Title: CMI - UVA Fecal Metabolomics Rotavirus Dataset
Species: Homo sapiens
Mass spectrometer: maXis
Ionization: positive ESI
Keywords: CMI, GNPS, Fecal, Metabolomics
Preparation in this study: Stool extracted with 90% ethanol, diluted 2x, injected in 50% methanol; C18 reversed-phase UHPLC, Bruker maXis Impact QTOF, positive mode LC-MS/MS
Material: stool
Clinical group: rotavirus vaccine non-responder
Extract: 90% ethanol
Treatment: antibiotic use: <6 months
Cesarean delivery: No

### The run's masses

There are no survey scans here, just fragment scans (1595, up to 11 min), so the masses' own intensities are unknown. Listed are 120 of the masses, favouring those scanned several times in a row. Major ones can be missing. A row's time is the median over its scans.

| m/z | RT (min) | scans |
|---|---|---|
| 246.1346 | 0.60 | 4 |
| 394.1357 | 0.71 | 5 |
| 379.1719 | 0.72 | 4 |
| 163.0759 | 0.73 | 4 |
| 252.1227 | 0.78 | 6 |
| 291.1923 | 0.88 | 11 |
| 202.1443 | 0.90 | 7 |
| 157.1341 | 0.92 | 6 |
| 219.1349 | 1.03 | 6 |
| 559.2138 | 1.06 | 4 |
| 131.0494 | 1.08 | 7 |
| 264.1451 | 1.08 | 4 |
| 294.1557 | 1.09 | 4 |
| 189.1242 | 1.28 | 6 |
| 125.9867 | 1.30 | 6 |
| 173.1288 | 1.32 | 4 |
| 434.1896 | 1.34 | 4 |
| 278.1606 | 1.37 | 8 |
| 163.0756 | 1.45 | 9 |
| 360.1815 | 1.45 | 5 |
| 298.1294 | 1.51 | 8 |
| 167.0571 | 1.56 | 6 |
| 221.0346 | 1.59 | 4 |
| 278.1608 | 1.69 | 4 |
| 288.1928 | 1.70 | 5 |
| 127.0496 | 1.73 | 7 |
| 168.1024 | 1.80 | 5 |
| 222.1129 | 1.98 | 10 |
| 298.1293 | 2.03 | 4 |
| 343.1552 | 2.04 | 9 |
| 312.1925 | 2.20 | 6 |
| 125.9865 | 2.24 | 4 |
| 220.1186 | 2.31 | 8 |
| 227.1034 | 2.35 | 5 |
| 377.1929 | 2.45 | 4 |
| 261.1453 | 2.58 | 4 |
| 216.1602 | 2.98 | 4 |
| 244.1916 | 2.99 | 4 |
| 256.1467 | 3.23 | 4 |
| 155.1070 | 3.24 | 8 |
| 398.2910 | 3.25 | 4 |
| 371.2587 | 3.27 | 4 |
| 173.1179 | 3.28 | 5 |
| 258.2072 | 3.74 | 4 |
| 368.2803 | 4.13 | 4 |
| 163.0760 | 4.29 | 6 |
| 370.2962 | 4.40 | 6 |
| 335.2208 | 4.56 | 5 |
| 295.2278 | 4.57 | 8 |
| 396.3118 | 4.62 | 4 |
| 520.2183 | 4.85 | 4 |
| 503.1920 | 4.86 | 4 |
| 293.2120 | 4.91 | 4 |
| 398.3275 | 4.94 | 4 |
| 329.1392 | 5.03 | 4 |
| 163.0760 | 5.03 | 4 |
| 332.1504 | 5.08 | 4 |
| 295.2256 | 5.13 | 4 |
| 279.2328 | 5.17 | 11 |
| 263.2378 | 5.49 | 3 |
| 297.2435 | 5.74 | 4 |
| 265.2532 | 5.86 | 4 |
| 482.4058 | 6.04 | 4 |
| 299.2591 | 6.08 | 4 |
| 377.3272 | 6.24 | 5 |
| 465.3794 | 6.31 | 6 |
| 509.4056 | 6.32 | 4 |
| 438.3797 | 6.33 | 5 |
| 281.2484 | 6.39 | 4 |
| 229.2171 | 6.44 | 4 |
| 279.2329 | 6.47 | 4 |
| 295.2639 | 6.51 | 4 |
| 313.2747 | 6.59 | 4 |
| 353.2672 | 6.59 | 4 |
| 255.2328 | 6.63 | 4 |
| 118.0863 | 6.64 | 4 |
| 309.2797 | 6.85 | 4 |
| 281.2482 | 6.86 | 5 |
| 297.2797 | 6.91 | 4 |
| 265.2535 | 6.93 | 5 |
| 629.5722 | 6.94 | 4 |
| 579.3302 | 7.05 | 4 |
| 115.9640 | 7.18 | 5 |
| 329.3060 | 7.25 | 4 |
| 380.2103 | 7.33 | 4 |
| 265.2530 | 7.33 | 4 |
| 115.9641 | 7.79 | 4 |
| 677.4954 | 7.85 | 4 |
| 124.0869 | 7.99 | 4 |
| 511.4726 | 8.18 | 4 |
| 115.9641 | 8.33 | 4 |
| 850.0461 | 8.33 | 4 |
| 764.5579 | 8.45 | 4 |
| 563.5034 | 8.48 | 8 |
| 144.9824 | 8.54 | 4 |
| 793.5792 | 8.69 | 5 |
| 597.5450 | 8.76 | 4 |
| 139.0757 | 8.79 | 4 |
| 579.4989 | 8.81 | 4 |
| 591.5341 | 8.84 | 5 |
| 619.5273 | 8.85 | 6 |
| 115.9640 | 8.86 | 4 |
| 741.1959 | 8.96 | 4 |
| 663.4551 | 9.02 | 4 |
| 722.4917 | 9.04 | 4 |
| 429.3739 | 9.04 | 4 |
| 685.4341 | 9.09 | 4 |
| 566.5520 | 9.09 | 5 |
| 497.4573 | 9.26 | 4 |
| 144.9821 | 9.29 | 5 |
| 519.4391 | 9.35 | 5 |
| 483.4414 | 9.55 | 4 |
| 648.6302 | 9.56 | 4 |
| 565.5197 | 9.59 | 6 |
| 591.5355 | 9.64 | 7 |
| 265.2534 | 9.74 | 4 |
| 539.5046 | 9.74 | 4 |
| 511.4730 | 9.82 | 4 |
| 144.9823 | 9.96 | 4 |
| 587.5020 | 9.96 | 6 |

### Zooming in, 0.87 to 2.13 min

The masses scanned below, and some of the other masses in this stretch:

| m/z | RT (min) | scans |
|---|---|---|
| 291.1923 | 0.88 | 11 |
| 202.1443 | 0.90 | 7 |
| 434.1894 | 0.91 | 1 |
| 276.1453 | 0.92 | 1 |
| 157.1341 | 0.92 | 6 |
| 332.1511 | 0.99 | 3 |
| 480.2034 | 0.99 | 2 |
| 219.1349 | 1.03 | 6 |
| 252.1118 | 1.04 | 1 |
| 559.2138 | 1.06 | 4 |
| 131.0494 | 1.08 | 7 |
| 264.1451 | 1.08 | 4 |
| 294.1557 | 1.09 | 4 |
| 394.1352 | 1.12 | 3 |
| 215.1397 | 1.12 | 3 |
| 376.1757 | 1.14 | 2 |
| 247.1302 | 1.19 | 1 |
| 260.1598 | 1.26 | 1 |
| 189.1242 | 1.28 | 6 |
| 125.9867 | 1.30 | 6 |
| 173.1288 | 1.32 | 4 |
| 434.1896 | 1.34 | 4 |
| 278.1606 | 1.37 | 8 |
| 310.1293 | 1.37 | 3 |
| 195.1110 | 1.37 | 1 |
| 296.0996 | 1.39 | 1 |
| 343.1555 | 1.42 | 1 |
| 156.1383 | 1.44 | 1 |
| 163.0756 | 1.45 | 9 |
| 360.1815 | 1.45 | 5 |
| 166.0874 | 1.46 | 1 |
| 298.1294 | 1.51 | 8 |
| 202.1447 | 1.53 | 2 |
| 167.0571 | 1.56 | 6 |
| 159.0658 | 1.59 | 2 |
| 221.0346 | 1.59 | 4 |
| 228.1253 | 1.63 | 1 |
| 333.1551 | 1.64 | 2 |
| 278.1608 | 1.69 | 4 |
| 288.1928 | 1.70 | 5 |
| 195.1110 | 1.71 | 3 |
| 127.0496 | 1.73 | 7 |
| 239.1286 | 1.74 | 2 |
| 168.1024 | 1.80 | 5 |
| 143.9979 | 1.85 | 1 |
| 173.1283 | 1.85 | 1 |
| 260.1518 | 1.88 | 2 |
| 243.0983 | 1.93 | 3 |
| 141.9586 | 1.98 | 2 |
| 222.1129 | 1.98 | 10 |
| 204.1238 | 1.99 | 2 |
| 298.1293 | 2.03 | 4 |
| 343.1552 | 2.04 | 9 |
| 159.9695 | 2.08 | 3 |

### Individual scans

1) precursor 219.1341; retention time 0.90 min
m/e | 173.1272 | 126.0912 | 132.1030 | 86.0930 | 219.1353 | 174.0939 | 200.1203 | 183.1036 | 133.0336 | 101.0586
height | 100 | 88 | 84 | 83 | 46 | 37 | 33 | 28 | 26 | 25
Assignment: Ion formula C9H19N2O4+; adduct and structure open. A better scan would help confirm this. Much of the strong signal is not assigned to this ion.

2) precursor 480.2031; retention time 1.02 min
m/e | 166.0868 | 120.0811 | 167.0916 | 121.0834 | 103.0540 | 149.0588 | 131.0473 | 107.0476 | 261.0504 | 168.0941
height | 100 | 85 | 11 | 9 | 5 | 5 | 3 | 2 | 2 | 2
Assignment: Small ions: 166.0868 C9H12NO2+, 120.0811 C8H10N+, 103.0540 C8H7+. Formula: undetermined. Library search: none.

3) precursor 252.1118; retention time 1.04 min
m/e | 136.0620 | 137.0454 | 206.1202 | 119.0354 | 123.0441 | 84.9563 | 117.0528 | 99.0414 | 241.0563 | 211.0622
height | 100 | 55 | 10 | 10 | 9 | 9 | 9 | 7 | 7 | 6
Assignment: Formula: undetermined. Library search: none.

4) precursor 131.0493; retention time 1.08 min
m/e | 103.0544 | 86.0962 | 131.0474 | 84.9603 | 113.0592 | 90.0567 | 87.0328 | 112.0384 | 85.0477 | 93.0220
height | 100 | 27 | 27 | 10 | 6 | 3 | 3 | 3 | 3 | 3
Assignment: Precursor loses CO to 103.0544. Small ions: 103.0544 C8H7+. Formula: undetermined. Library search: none.

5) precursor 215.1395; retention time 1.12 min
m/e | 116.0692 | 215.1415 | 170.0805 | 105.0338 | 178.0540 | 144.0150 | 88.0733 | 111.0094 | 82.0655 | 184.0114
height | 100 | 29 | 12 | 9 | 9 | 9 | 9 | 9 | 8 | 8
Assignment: Best ion formula, uncertain: C10H19N2O3+.

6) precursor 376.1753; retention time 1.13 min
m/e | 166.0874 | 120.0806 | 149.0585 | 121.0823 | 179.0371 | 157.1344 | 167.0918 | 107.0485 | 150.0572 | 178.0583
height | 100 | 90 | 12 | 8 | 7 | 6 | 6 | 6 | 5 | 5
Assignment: Best ion formula, uncertain: C20H26NO6+. A better scan would help confirm this.

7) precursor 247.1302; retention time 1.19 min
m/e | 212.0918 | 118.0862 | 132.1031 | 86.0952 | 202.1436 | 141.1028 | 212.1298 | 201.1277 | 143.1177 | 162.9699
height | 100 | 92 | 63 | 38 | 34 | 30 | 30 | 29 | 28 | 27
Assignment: Best ion formula, uncertain: C10H19N2O5+.

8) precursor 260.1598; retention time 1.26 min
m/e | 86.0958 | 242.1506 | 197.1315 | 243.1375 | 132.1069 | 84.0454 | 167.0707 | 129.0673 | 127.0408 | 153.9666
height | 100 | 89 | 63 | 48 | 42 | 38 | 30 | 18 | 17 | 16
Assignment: Ion formula C11H22N3O4+; adduct and structure open. A better scan would help confirm this.

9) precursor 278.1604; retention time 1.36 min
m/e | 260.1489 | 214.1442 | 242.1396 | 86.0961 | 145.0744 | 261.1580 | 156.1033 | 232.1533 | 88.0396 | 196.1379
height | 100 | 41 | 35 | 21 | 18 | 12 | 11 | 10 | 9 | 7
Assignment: Ion C12H24NO6+, likely [M+H]+ of C12H23NO6; structure open. (p = 0.96).
Fragment ions:
  260.1489: C12H22NO5+ loss of H2O
  242.1396: C12H20NO4+ loss of 2 H2O
  214.1442: C11H20NO3+ loss of CH2O2 + H2O
  88.0396: C3H6NO2+
  86.0961: C5H12N+

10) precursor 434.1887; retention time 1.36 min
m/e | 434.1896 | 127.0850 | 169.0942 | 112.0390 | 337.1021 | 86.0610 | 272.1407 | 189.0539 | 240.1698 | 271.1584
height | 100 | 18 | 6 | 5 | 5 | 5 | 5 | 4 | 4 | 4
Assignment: Small ions: 112.0390 C5H6NO2+. Formula: undetermined. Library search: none.

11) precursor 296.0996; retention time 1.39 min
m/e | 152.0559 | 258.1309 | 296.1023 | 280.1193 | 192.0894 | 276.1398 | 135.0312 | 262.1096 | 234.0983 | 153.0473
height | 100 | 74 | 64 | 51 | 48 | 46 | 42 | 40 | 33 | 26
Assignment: Formula: undetermined. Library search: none.

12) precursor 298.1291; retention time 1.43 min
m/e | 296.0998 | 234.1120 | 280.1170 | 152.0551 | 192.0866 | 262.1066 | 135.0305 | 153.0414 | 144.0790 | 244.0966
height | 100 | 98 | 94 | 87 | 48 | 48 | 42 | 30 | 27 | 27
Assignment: Ion C14H20NO6+, likely [M+H]+ of C14H19NO6; structure open. (p = 0.89).
Fragment ions:
  280.1170: C14H18NO5+ loss of H2O
  262.1066: C14H16NO4+ loss of 2 H2O
  244.0966: C14H14NO3+ loss of 3 H2O
  234.1120: C13H16NO3+ loss of CH2O2 + H2O
  192.0866: C7H14NO5+
  153.0414: C7H7NO3+•
  152.0551: C4H10NO5+
Possible structures for C14H19NO6 [M+H]+ (probability):
  O=C(O)C(Cc1ccccc1)NCC1(O)OCC(O)C1O, p=22%
  O=C(O)C(Cc1ccccc1)NCC(=O)C(O)C(O)CO, p=10%
  none of these, p=68%

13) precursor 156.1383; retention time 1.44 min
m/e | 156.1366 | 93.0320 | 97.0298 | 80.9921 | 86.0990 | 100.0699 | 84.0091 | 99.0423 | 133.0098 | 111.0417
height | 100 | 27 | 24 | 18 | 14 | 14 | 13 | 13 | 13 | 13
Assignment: Formula: undetermined. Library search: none.

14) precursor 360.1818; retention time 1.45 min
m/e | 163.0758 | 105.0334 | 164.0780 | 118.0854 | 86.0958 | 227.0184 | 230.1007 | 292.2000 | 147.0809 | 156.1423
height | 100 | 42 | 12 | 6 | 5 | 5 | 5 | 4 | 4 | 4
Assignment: Ion formula C20H26NO5+; adduct and structure open. (p = 0.98).
Fragment ions:
  163.0758: C10H11O2+
  147.0809: C10H11O+
  118.0854: C5H12NO2+
  105.0334: C7H5O+
  86.0958: C5H12N+

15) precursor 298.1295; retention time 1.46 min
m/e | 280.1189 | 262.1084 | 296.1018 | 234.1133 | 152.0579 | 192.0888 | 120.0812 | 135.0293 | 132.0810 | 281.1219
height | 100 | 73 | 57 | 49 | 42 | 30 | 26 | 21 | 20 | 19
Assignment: Ion C14H20NO6+, likely [M+H]+ of C14H19NO6; structure open. (p = 0.95).
Fragment ions:
  280.1189: C14H18NO5+ loss of H2O
  262.1084: C14H16NO4+ loss of 2 H2O
  234.1133: C13H16NO3+ loss of CH2O2 + H2O
  135.0293: C4H7O5+
  132.0810: C9H10N+
  120.0812: C8H10N+
Possible structures for C14H19NO6 [M+H]+ (probability):
  O=C(O)C(Cc1ccccc1)NCC1(O)OCC(O)C1O, p=22%
  O=C(O)C(Cc1ccccc1)NCC(=O)C(O)C(O)CO, p=10%
  none of these, p=68%

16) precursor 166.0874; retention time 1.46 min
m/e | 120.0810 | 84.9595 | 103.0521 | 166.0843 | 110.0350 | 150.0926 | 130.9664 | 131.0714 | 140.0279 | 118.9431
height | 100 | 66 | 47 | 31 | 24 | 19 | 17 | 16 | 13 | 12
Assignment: Ion formula C9H12NO2+; adduct and structure open. A better scan would help confirm this.

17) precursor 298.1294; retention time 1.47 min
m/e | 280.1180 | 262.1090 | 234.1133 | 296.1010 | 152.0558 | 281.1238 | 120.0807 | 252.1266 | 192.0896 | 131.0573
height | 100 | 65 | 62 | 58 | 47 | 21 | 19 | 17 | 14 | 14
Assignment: Ion C14H20NO6+, likely [M+H]+ of C14H19NO6; structure open. (p = 0.96).
Fragment ions:
  280.1180: C14H18NO5+ loss of H2O
  234.1133: C13H16NO3+ loss of CH2O2 + H2O
  152.0558: C4H10NO5+
  120.0807: C8H10N+
Possible structures for C14H19NO6 [M+H]+ (probability):
  O=C(O)C(Cc1ccccc1)NCC1(O)OCC(O)C1O, p=22%
  O=C(O)C(Cc1ccccc1)NCC(=O)C(O)C(O)CO, p=10%
  none of these, p=68%

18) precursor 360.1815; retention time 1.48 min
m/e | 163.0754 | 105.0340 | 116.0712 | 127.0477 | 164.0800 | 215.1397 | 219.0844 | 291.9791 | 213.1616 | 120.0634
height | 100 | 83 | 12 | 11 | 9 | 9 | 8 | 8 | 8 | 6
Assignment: Ion formula C20H26NO5+; adduct and structure open. (p = 0.92).
Fragment ions:
  163.0754: C10H11O2+
  116.0712: C5H10NO2+
  105.0340: C7H5O+
Possible structures for C20H22O5 [M+NH4]+ (probability):
  Di(propylene glycol) dibenzoate, CC(COCC(C)OC(=O)c1ccccc1)OC(=O)c1ccccc1, p=20%
  2-(2-benzoyloxypropoxy)propyl benzoate, CC(COC(=O)c1ccccc1)OCC(C)OC(=O)c1ccccc1, p=5%
  3-(2-benzoyloxypropoxy)propyl benzoate, CC(COCCCOC(=O)c1ccccc1)OC(=O)c1ccccc1, p=4%
  none of these, p=71%

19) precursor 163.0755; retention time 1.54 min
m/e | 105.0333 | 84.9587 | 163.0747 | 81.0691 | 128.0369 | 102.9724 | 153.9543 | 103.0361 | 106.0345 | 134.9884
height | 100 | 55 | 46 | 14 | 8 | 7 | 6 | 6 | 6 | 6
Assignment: Ion formula C10H11O2+; adduct and structure open. (p = 0.99).
Fragment ions:
  163.0747: precursor
  105.0333: C7H5O+ loss of C3H6O
  81.0691: C6H9+ loss of C4H2O2
Possible structures for C10H12O3 [M+H-H2O]+ (probability):
  2-hydroxypropyl benzoate, CC(O)COC(=O)c1ccccc1, p=6%
  3-hydroxypropyl benzoate, O=C(OCCCO)c1ccccc1, p=4%
  none of these, p=90%

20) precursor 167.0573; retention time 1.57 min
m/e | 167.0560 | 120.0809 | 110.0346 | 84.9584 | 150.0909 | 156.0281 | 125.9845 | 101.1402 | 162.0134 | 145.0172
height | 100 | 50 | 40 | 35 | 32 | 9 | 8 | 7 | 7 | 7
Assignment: Best ion formula, uncertain: C6H7N4O2+. A better scan would help confirm this.

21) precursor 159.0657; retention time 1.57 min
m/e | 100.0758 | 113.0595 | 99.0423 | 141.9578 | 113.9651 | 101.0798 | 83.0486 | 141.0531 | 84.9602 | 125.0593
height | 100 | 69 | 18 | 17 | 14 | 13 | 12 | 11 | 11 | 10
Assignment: Ion formula C7H11O4+; adduct and structure open. Much of the strong signal is not assigned to this ion.

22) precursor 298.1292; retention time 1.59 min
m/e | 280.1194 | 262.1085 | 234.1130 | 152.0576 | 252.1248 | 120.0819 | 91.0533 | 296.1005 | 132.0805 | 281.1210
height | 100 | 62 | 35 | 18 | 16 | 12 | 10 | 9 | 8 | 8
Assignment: Ion C14H20NO6+, likely [M+H]+ of C14H19NO6; structure open. (p = 0.97). Class: Carboxylic acids and derivatives.
Fragment ions:
  280.1194: C14H18NO5+ loss of H2O
  262.1085: C14H16NO4+ loss of 2 H2O
  234.1130: C13H16NO3+ loss of CH2O2 + H2O
  132.0805: C9H10N+
  120.0819: C8H10N+
  91.0533: C7H7+
Possible structures for C14H19NO6 [M+H]+ (probability):
  O=C(O)C(Cc1ccccc1)NCC1(O)OCC(O)C1O, p=22%
  O=C(O)C(Cc1ccccc1)NCC(=O)C(O)C(O)CO, p=10%
  none of these, p=68%

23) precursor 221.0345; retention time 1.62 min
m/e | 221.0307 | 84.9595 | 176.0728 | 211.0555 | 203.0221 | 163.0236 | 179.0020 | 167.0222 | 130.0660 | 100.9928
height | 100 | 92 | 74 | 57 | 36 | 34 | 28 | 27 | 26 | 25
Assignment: Formula: undetermined. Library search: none.

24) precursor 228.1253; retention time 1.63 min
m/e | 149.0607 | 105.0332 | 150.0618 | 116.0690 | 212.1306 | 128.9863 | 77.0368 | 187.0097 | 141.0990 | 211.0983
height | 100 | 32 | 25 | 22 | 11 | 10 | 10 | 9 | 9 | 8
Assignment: Formula: undetermined. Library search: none.

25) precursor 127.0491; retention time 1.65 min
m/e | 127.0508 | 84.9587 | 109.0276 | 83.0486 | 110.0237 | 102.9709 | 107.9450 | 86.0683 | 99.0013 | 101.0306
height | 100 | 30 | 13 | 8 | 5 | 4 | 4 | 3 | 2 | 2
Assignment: Small ions: 110.0237 C5H4NO2+. Formula: undetermined. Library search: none.

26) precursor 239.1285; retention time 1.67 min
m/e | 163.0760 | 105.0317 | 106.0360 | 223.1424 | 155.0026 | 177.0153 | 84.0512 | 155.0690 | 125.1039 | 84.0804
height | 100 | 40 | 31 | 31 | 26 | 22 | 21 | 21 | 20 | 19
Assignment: Small ions: 84.0804 C5H10N+. Formula: undetermined. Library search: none.

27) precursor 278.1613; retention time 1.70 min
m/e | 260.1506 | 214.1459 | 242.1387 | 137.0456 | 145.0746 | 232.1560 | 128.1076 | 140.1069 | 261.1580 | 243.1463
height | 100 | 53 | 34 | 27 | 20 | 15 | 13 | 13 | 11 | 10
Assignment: Ion C12H24NO6+, likely [M+H]+ of C12H23NO6; structure open. (p = 0.94).
Fragment ions:
  260.1506: C12H22NO5+ loss of H2O
  242.1387: C12H20NO4+ loss of 2 H2O
  140.1069: C8H14NO+
  137.0456: C4H9O5+
  128.1076: C7H14NO+

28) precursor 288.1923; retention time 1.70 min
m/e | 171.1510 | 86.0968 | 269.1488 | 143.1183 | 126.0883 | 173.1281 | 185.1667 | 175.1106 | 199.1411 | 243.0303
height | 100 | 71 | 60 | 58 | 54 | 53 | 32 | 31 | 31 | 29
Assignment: Best ion formula, uncertain: C13H26N3O4+. A better scan would help confirm this. Much of the strong signal is not assigned to this ion.

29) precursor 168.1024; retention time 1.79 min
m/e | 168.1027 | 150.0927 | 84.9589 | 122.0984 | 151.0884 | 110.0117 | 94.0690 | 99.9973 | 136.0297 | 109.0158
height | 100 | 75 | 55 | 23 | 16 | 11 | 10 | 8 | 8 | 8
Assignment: Ion formula C9H14NO2+; adduct and structure open.

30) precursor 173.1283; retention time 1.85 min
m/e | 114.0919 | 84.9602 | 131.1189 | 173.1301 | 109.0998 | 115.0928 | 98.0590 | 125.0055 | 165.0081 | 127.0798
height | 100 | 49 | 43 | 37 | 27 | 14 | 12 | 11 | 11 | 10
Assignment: Tentatively N-(4-acetamidobutyl)acetamide, CC(=O)NCCCCNC(C)=O (C8H16N2O2, [M+H]+). A better scan would help confirm this. (p = 0.55).
Fragment ions:
  173.1301: precursor
  131.1189: C6H15N2O+ loss of C2H2O
  114.0919: C6H12NO+ loss of C2H5NO
Possible structures for C8H16N2O2 [M+H]+ (probability):
  N-(4-acetamidobutyl)acetamide, CC(=O)NCCCCNC(C)=O, p=55%
  none of these, p=45%

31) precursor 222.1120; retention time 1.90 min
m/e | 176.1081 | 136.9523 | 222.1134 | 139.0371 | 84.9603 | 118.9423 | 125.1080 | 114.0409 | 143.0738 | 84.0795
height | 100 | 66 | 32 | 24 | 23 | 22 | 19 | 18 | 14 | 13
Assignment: Best ion formula, uncertain: C12H16NO3+. A better scan would help confirm this. Much of the strong signal is not assigned to this ion.

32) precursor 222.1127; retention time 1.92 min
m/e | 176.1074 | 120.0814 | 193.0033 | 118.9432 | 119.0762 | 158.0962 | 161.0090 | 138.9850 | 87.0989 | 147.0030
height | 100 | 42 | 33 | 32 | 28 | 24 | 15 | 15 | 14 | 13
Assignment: Ion C12H16NO3+, likely [M+H]+ of C12H15NO3; structure open. Much of the strong signal is not assigned to this ion.

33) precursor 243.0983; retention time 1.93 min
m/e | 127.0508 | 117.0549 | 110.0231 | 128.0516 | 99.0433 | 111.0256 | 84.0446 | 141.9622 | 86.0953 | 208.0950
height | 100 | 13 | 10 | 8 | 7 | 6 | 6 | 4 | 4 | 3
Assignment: Ion C10H15N2O5+, likely [M+H]+ of C10H14N2O5; structure open. A better scan would help confirm this. (p = 0.84).
Fragment ions:
  127.0508: C5H7N2O2+
  117.0549: C5H9O3+
  110.0231: C5H4NO2+
  99.0433: C5H7O2+
  84.0446: C4H6NO+
Possible structures for C10H14N2O5 [M+H]+ (probability):
  Thymidine, Cc1cn(C2CC(O)C(CO)O2)c(=O)[nH]c1=O, p=23%
  Cc1cn(CC2COC(CO)O2)c(=O)[nH]c1=O, p=5%
  Cc1cn(CC2OCC(CO)O2)c(=O)[nH]c1=O, p=3%
  Cc1cn(C2COC(CO)C2O)c(=O)[nH]c1=O, p=3%
  none of these, p=66%

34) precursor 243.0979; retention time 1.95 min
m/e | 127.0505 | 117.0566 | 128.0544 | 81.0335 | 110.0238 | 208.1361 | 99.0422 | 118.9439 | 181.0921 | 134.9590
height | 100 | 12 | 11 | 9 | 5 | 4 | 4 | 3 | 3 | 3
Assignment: Ion C10H15N2O5+, likely [M+H]+ of C10H14N2O5; structure open. A better scan would help confirm this. (p = 0.84).
Fragment ions:
  127.0505: C5H7N2O2+
  117.0566: C8H7N+•
  110.0238: C5H4NO2+
  81.0335: C5H5O+
Possible structures for C10H14N2O5 [M+H]+ (probability):
  Thymidine, Cc1cn(C2CC(O)C(CO)O2)c(=O)[nH]c1=O, p=23%
  Cc1cn(CC2COC(CO)O2)c(=O)[nH]c1=O, p=5%
  Cc1cn(CC2OCC(CO)O2)c(=O)[nH]c1=O, p=3%
  Cc1cn(C2COC(CO)C2O)c(=O)[nH]c1=O, p=3%
  none of these, p=66%

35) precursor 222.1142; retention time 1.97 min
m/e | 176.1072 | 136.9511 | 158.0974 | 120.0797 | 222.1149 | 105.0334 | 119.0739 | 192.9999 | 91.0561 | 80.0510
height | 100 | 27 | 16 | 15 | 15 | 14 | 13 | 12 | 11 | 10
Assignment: Ion C12H16NO3+, likely [M+H]+ of C12H15NO3; structure open. A better scan would help confirm this. (p = 0.76).
Fragment ions:
  222.1149: precursor
  176.1072: C11H14NO+ loss of CH2O2
  158.0974: C11H12N+ loss of CH2O2 + H2O
  119.0739: C8H9N+•
  105.0334: C7H5O+
Possible structures for C12H15NO3 [M+H]+ (probability):
  2-(2-oxopropylamino)-3-phenylpropanoic acid, CC(=O)CNC(Cc1ccccc1)C(=O)O, p=12%
  none of these, p=88%

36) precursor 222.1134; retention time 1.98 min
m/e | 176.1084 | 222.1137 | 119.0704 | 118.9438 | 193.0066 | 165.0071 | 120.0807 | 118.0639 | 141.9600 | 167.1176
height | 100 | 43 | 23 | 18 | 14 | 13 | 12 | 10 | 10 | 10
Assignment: Ion C12H16NO3+, likely [M+H]+ of C12H15NO3; structure open.

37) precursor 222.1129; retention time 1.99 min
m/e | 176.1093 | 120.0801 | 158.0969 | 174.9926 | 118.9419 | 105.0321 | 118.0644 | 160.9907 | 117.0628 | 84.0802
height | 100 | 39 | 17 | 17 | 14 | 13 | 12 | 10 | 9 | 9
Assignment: Ion C12H16NO3+, likely [M+H]+ of C12H15NO3; structure open.

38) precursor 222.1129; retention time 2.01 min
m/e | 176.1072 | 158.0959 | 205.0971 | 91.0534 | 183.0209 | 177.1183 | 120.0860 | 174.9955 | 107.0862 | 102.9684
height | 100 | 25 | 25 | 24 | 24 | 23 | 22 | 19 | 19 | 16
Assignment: Ion C12H16NO3+, likely [M+H]+ of C12H15NO3; structure open. Much of the strong signal is not assigned to this ion.

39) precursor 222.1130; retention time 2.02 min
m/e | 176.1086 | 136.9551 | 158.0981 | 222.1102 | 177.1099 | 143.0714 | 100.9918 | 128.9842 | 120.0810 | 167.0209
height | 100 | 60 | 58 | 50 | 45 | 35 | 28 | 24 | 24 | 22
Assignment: Small ions: 120.0810 C8H10N+. Formula: undetermined. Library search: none.

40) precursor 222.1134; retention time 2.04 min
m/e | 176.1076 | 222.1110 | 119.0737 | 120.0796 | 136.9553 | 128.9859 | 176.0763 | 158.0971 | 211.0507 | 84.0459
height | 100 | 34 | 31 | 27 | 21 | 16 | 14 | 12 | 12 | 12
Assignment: Ion C12H16NO3+, likely [M+H]+ of C12H15NO3; structure open. (p = 0.80).
Fragment ions:
  222.1110: precursor
  176.1076: C11H14NO+ loss of CH2O2
  158.0971: C11H12N+ loss of CH2O2 + H2O
  119.0737: C8H9N+•

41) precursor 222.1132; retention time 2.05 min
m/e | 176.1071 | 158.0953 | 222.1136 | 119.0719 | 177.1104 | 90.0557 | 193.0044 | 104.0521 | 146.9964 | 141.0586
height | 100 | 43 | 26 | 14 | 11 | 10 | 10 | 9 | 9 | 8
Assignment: Ion C12H16NO3+, likely [M+H]+ of C12H15NO3; structure open. (p = 0.78).
Fragment ions:
  222.1136: precursor
  176.1071: C11H14NO+ loss of CH2O2
  90.0557: C3H8NO2+

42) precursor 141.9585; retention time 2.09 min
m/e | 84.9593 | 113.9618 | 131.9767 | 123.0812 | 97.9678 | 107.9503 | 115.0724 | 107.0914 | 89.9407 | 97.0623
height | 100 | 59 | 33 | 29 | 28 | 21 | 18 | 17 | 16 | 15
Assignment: Precursor loses CO2 to 97.9678. Formula: undetermined. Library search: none.

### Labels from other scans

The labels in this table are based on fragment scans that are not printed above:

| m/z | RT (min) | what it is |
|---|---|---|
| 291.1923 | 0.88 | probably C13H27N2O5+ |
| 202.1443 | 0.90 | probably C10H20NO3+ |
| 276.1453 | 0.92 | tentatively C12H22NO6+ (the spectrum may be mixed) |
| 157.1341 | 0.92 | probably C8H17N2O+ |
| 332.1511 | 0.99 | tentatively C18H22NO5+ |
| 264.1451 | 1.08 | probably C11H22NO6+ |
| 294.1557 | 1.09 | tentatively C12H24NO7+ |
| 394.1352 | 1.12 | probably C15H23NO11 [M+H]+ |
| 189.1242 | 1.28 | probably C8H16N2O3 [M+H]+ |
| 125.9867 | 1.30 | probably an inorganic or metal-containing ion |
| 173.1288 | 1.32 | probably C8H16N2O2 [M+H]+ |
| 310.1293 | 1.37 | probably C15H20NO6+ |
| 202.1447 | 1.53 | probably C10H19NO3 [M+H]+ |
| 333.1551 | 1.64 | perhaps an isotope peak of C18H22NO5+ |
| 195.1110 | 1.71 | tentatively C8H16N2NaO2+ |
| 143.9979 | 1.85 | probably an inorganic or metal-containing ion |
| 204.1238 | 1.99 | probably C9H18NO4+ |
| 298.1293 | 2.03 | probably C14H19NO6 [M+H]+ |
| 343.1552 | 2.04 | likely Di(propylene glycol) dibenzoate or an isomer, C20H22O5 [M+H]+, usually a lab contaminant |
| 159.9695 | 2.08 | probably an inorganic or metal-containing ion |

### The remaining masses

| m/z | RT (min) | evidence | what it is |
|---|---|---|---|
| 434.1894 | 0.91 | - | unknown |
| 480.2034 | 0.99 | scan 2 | unknown |
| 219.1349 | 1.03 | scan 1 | probably C9H19N2O4+ (the spectrum may be mixed) |
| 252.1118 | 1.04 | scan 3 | unknown |
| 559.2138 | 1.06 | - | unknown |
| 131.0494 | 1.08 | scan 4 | unknown |
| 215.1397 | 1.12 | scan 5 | tentatively C10H19N2O3+ |
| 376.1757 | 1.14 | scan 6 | tentatively C20H26NO6+ |
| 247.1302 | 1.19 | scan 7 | tentatively C10H19N2O5+ |
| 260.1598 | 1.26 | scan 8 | probably C11H22N3O4+ |
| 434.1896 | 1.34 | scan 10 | unknown |
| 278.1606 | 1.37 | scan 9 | probably C12H23NO6 [M+H]+ |
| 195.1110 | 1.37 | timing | probably [M+Na]+ of the molecule that gives 173.1288 (C8H16N2O2) |
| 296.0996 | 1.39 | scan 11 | unknown |
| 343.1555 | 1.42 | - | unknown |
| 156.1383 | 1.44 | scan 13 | unknown |
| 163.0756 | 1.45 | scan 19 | C10H11O2+ |
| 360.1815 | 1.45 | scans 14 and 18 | C20H26NO5+ |
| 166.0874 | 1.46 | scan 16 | probably C9H12NO2+ |
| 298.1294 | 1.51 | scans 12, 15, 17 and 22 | probably C14H19NO6 [M+H]+ |
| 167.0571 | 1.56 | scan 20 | tentatively C6H7N4O2+ |
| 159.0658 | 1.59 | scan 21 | probably C7H11O4+ (the spectrum may be mixed) |
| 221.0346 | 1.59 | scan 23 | unknown |
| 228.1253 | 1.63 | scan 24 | unknown |
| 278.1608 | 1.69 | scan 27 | probably C12H23NO6 [M+H]+ |
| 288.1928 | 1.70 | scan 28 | tentatively C13H26N3O4+ (the spectrum may be mixed) |
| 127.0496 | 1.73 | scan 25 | unknown |
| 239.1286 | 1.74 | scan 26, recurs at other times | unknown (perhaps background, or a peak's tail) |
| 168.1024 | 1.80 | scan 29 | probably C9H14NO2+ |
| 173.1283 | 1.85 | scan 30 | tentatively N-(4-acetamidobutyl)acetamide, C8H16N2O2 [M+H]+ |
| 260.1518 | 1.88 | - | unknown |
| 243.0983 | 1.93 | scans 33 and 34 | probably C10H14N2O5 [M+H]+ |
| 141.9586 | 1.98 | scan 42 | unknown |
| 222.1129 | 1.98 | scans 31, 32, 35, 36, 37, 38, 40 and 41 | probably C12H15NO3 [M+H]+ (the spectrum may be mixed) |

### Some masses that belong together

- At 1.32 min, 2 masses probably come from one molecule, C8H16N2O2: 173.1288 [M+H]+ and 195.1110 [M+Na]+.